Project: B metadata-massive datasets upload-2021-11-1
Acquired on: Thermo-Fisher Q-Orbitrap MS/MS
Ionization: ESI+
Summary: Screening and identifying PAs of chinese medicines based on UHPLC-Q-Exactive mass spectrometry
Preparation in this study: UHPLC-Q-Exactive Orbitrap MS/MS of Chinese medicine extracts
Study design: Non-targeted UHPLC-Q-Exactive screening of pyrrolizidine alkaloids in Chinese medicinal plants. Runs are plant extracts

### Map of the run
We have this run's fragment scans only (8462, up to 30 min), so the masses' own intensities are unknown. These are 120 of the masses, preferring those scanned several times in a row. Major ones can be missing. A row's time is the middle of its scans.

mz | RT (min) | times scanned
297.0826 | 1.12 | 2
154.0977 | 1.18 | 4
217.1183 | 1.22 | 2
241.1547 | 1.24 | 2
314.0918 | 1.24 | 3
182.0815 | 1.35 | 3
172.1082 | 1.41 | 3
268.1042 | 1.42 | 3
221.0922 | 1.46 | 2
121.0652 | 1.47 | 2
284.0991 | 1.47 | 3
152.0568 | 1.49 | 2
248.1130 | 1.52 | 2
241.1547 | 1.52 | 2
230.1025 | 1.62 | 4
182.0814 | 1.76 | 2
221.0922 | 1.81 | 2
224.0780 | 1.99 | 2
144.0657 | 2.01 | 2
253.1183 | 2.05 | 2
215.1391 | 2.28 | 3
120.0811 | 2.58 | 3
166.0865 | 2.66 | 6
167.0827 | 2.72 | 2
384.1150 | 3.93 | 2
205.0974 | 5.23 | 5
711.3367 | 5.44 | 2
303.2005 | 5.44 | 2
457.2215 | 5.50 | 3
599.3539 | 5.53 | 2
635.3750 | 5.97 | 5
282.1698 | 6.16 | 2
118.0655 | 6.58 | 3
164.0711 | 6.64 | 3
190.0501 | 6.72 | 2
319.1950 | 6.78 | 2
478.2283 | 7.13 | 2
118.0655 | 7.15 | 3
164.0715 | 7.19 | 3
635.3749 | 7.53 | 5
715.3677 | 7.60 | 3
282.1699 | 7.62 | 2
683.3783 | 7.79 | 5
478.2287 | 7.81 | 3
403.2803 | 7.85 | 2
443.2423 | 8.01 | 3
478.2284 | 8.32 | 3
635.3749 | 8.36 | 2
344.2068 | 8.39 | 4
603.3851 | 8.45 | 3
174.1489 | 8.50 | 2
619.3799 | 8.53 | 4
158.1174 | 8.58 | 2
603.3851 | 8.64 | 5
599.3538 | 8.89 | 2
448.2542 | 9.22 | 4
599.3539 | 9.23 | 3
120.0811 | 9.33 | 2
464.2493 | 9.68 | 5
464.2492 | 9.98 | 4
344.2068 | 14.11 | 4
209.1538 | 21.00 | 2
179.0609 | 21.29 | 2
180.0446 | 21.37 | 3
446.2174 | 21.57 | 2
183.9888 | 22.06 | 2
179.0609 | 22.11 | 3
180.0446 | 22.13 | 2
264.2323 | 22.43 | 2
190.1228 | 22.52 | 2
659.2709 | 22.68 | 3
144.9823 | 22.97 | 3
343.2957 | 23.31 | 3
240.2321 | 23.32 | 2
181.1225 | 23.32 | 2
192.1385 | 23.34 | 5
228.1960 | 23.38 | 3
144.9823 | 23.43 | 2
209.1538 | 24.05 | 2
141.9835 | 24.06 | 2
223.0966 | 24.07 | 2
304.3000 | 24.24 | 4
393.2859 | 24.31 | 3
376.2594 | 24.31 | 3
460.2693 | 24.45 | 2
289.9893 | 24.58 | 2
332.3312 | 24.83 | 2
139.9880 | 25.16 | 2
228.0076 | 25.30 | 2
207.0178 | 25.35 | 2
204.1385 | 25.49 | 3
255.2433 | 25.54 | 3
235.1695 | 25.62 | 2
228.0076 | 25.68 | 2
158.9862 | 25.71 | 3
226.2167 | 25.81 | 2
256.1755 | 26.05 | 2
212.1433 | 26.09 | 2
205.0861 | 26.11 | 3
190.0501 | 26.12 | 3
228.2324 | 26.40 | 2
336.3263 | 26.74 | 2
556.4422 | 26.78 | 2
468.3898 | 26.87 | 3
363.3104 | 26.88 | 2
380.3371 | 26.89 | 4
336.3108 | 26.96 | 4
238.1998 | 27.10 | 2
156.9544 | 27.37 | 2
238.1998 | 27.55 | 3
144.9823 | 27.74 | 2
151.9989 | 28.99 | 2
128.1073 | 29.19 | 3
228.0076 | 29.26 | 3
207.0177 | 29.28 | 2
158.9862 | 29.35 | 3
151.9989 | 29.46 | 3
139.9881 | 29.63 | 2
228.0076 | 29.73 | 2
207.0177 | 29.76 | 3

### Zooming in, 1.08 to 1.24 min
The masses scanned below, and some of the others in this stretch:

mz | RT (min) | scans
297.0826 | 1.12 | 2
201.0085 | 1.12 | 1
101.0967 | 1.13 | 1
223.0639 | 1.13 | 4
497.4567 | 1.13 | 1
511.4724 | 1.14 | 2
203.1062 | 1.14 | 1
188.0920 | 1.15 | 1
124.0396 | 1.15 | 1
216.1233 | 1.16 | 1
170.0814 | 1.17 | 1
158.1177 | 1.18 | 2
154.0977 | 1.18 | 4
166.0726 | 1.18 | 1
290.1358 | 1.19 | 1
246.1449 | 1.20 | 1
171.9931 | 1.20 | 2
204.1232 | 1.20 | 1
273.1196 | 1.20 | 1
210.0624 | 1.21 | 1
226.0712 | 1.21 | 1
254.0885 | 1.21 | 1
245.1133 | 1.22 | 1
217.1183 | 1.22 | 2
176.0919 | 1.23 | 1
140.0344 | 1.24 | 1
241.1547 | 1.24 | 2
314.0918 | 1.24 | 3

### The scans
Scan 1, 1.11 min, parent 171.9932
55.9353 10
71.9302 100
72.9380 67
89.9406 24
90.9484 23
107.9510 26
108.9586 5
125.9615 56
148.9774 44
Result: Likely inorganic or metal-containing ion.

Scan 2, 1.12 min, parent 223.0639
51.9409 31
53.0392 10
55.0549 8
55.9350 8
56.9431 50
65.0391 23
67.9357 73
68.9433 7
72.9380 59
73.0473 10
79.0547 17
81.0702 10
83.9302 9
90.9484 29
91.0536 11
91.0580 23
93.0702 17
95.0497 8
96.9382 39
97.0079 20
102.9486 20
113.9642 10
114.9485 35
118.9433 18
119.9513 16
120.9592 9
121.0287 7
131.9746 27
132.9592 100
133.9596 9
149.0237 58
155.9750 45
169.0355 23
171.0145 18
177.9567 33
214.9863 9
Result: Reads as iron adduct ion (FeC8H15N4+). A better scan would help confirm this.

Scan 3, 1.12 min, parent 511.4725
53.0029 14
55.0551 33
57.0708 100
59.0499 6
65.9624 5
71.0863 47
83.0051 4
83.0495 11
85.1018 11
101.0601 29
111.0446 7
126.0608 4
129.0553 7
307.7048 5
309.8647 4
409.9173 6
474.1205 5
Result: Fragments: 71.0863 C5H11+, 57.0708 C4H9+. Tentative composition C32H63O4+.

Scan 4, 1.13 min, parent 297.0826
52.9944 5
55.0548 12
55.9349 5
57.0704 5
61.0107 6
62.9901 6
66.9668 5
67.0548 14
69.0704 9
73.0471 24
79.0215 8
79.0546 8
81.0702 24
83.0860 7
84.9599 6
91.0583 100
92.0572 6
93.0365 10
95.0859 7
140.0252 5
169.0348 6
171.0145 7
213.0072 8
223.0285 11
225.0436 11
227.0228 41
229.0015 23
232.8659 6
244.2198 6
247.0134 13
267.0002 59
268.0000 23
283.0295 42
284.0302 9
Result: Likely siloxane background ion.

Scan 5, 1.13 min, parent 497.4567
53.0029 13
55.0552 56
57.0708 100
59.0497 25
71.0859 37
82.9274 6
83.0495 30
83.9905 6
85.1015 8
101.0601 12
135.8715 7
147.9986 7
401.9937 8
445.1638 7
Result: Tentative composition C31H61O4+. Class: Fatty Acyls.

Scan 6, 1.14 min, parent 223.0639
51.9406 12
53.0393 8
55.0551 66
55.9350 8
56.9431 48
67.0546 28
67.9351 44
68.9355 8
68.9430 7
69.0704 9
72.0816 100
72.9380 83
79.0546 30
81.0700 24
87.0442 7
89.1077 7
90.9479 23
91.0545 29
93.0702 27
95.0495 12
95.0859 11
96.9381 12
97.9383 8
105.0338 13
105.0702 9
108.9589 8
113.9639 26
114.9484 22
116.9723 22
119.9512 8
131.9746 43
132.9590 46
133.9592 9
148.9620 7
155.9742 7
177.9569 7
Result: Reads as iron adduct ion (FeC8H15N4+). A better scan would help confirm this.

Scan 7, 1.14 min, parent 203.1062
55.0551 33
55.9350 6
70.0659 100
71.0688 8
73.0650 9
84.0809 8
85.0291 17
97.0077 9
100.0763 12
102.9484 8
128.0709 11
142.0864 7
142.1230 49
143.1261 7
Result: Small ions: 142.1230 C8H16NO+, 85.0291 C4H5O2+, 84.0809 C5H10N+, 73.0650 C4H9O+.

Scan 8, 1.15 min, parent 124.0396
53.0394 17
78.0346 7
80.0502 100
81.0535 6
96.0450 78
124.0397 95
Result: nicotinic acid, C6H5NO2, [M+H]+, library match (level 2). SMILES c1ccc(C(=O)O)cn1 Alternative with the same formula: Isonicotinic acid (O=C(O)c1ccncc1).

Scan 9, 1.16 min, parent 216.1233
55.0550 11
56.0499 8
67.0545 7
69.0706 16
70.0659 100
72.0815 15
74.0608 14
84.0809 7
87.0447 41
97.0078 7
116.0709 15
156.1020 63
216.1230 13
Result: Precursor loses C2H4O2 to 156.1020, C6H10O4 to 70.0659. Ion C10H18NO4+, likely [M+H]+ of C10H17NO4; structure open.

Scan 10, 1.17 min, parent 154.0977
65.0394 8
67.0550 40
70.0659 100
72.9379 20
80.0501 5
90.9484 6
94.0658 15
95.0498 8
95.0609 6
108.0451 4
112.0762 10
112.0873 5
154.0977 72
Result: Assigned ions: 112.0762 C6H10NO+, 95.0498 C6H7O+, 94.0658 C6H8N+, 70.0659 C4H8N+, 67.0550 C5H7+, 65.0394 C5H5+. Tentative composition C7H12N3O+.
Ranked candidates for C7H11N3O [M+H]+:
21% N=C1NC(=O)CC2CCCN12
79% other

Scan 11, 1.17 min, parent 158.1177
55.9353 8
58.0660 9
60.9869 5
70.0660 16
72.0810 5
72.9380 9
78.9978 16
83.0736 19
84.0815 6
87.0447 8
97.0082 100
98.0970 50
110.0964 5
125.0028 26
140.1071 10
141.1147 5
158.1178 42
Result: Precursor loses H2O to 140.1071, C2H4O2 to 98.0970. Peaks explained: 140.1071 C8H14NO+, 98.0970 C6H12N+, 70.0660 C4H8N+, 58.0660 C3H8N+. Tentative composition C8H16NO2+. Some main peaks are unassigned, so the spectrum may be mixed.

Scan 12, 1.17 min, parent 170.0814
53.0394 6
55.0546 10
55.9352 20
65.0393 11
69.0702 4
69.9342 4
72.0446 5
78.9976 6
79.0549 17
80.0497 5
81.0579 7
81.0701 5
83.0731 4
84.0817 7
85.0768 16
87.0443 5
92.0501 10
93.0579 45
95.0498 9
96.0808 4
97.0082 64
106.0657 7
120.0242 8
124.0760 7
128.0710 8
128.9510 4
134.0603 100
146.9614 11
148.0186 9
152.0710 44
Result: Composition C8H12NO3+; not identified further. Another ion of the same compound would help confirm this.

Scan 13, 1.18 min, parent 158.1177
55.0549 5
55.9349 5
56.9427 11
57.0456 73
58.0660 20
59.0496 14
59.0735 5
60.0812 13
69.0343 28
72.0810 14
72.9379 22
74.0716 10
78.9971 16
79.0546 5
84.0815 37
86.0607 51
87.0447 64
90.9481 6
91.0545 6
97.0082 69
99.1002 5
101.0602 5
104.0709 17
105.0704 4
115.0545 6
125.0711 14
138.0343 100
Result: Fragments: 87.0447 C4H7O2+, 86.0607 C4H8NO+. Tentative composition C8H16NO2+. Some main peaks are unassigned, so the spectrum may be mixed.

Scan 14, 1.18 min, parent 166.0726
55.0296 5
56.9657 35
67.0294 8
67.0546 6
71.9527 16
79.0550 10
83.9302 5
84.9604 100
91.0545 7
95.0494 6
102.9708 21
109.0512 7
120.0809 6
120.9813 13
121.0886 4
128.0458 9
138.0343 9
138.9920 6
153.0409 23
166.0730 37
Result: Tentative composition C6H8N5O+. The call may need more than this one scan. Some main peaks are unassigned, so the spectrum may be mixed.

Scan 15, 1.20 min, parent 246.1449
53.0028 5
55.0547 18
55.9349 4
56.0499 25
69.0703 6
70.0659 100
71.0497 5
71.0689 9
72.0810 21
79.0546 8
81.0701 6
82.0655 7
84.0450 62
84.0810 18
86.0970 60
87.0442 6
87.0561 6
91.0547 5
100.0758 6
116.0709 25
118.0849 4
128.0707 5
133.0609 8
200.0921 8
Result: Assigned ions: 84.0450 C4H6NO+, 70.0659 C4H8N+. Ion C10H20N3O4+, likely [M+H]+ of C10H19N3O4; structure open. Class: Carboxylic acids and derivatives.

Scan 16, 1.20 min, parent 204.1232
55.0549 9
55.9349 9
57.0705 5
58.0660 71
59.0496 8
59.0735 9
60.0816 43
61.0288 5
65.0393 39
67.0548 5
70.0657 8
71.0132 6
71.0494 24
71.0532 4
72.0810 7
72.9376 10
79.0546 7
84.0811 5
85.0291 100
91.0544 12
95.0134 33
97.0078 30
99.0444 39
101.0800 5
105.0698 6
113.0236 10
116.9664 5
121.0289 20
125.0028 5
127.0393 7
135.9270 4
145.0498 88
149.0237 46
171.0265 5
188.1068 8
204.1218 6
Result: Assigned product ions: 145.0498 C6H9O4+, 85.0291 C4H5O2+, 60.0816 C3H10N+, 58.0660 C3H8N+. Composition C9H18NO4+; not identified further.

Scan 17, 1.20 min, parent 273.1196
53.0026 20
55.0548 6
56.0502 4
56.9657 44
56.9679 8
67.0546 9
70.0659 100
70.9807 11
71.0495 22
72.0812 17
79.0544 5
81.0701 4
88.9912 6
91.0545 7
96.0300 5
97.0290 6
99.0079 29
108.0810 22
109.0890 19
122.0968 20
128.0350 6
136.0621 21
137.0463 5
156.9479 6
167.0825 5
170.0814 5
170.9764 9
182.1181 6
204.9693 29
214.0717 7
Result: Small ions: 136.0621 C5H6N5+, 122.0968 C8H12N+, 108.0810 C7H10N+, 99.0079 C4H3O3+, 71.0495 C4H7O+. Commonly read as 136.0621 (protonated adenine), though other structures fit.

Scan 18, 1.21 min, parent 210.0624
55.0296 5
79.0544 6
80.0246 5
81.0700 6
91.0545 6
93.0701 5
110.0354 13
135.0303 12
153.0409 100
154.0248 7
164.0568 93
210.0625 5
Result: Assigned ions: 164.0568 C6H6N5O+, 154.0248 C5H4N3O3+, 153.0409 C5H5N4O2+, 135.0303 C5H3N4O+, 110.0354 C4H4N3O+, 80.0246 C3H2N3+. Ion C7H8N5O3+, likely [M+H]+ of C7H7N5O3; structure open.
Ranked candidates for C7H7N5O3 [M+H]+:
44% O=C(O)CN=c1nc(O)c2nc[nH]c2[nH]1
19% 6,7-dihydroxy-1,5,6,7-tetrahydroimidazo[1,2-a]purin-9-one, O=c1c2[nH]cnc2nc2n1C(O)C(O)N2
4% O=C(CO)Nc1nc2nc[nH]c2c(=O)[nH]1 (in silico)
33% other

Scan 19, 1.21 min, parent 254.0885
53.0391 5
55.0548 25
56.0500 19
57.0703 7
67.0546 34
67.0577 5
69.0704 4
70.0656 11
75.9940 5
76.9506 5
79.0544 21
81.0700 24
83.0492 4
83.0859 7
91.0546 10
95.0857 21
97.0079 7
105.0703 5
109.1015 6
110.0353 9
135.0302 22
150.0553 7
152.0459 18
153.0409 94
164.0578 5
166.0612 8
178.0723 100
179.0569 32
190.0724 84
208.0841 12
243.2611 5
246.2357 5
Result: Fragments: 178.0723 C7H8N5O+, 153.0409 C5H5N4O2+. Ion C9H12N5O4+, likely [M+H]+ of C9H11N5O4; structure open.
Ranked candidates for C9H11N5O4 [M+H]+:
13% O=C(O)C(O)CCNc1nc2nc[nH]c2c(=O)[nH]1 (in silico)
6% O=C(O)C(CCO)N=c1nc(O)c2nc[nH]c2[nH]1 (in silico)
81% other

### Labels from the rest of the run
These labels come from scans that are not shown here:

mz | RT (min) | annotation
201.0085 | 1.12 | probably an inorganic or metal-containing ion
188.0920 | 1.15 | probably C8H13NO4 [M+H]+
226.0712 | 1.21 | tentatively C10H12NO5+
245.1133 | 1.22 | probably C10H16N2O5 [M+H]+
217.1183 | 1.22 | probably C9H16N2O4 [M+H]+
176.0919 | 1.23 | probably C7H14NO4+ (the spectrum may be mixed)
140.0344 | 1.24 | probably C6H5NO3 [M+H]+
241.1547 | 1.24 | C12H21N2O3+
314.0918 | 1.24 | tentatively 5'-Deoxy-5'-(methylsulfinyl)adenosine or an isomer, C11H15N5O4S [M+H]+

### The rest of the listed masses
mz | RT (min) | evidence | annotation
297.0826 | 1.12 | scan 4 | probably a siloxane background ion
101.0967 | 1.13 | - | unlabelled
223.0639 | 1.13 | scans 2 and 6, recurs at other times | probably an iron adduct ion (perhaps background, or a peak's tail)
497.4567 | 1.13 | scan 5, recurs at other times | tentatively C31H61O4+ (perhaps background, or a peak's tail)
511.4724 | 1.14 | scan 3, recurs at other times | tentatively C32H63O4+ (perhaps background, or a peak's tail)
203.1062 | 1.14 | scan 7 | unlabelled
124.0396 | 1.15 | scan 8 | putatively nicotinic acid or an isomer, C6H5NO2 [M+H]+
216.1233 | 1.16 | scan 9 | probably C10H17NO4 [M+H]+
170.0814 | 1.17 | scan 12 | probably C8H12NO3+
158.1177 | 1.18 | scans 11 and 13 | tentatively C8H16NO2+ (the spectrum may be mixed)
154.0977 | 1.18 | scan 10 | tentatively C7H12N3O+
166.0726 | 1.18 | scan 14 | tentatively C6H8N5O+ (the spectrum may be mixed)
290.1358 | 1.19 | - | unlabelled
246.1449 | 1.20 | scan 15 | probably C10H19N3O4 [M+H]+
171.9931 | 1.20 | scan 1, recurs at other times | probably an inorganic or metal-containing ion (perhaps background, or a peak's tail)
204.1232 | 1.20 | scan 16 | C9H18NO4+
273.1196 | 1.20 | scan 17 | unlabelled
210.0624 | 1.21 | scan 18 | probably C7H7N5O3 [M+H]+
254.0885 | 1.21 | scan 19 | probably C9H11N5O4 [M+H]+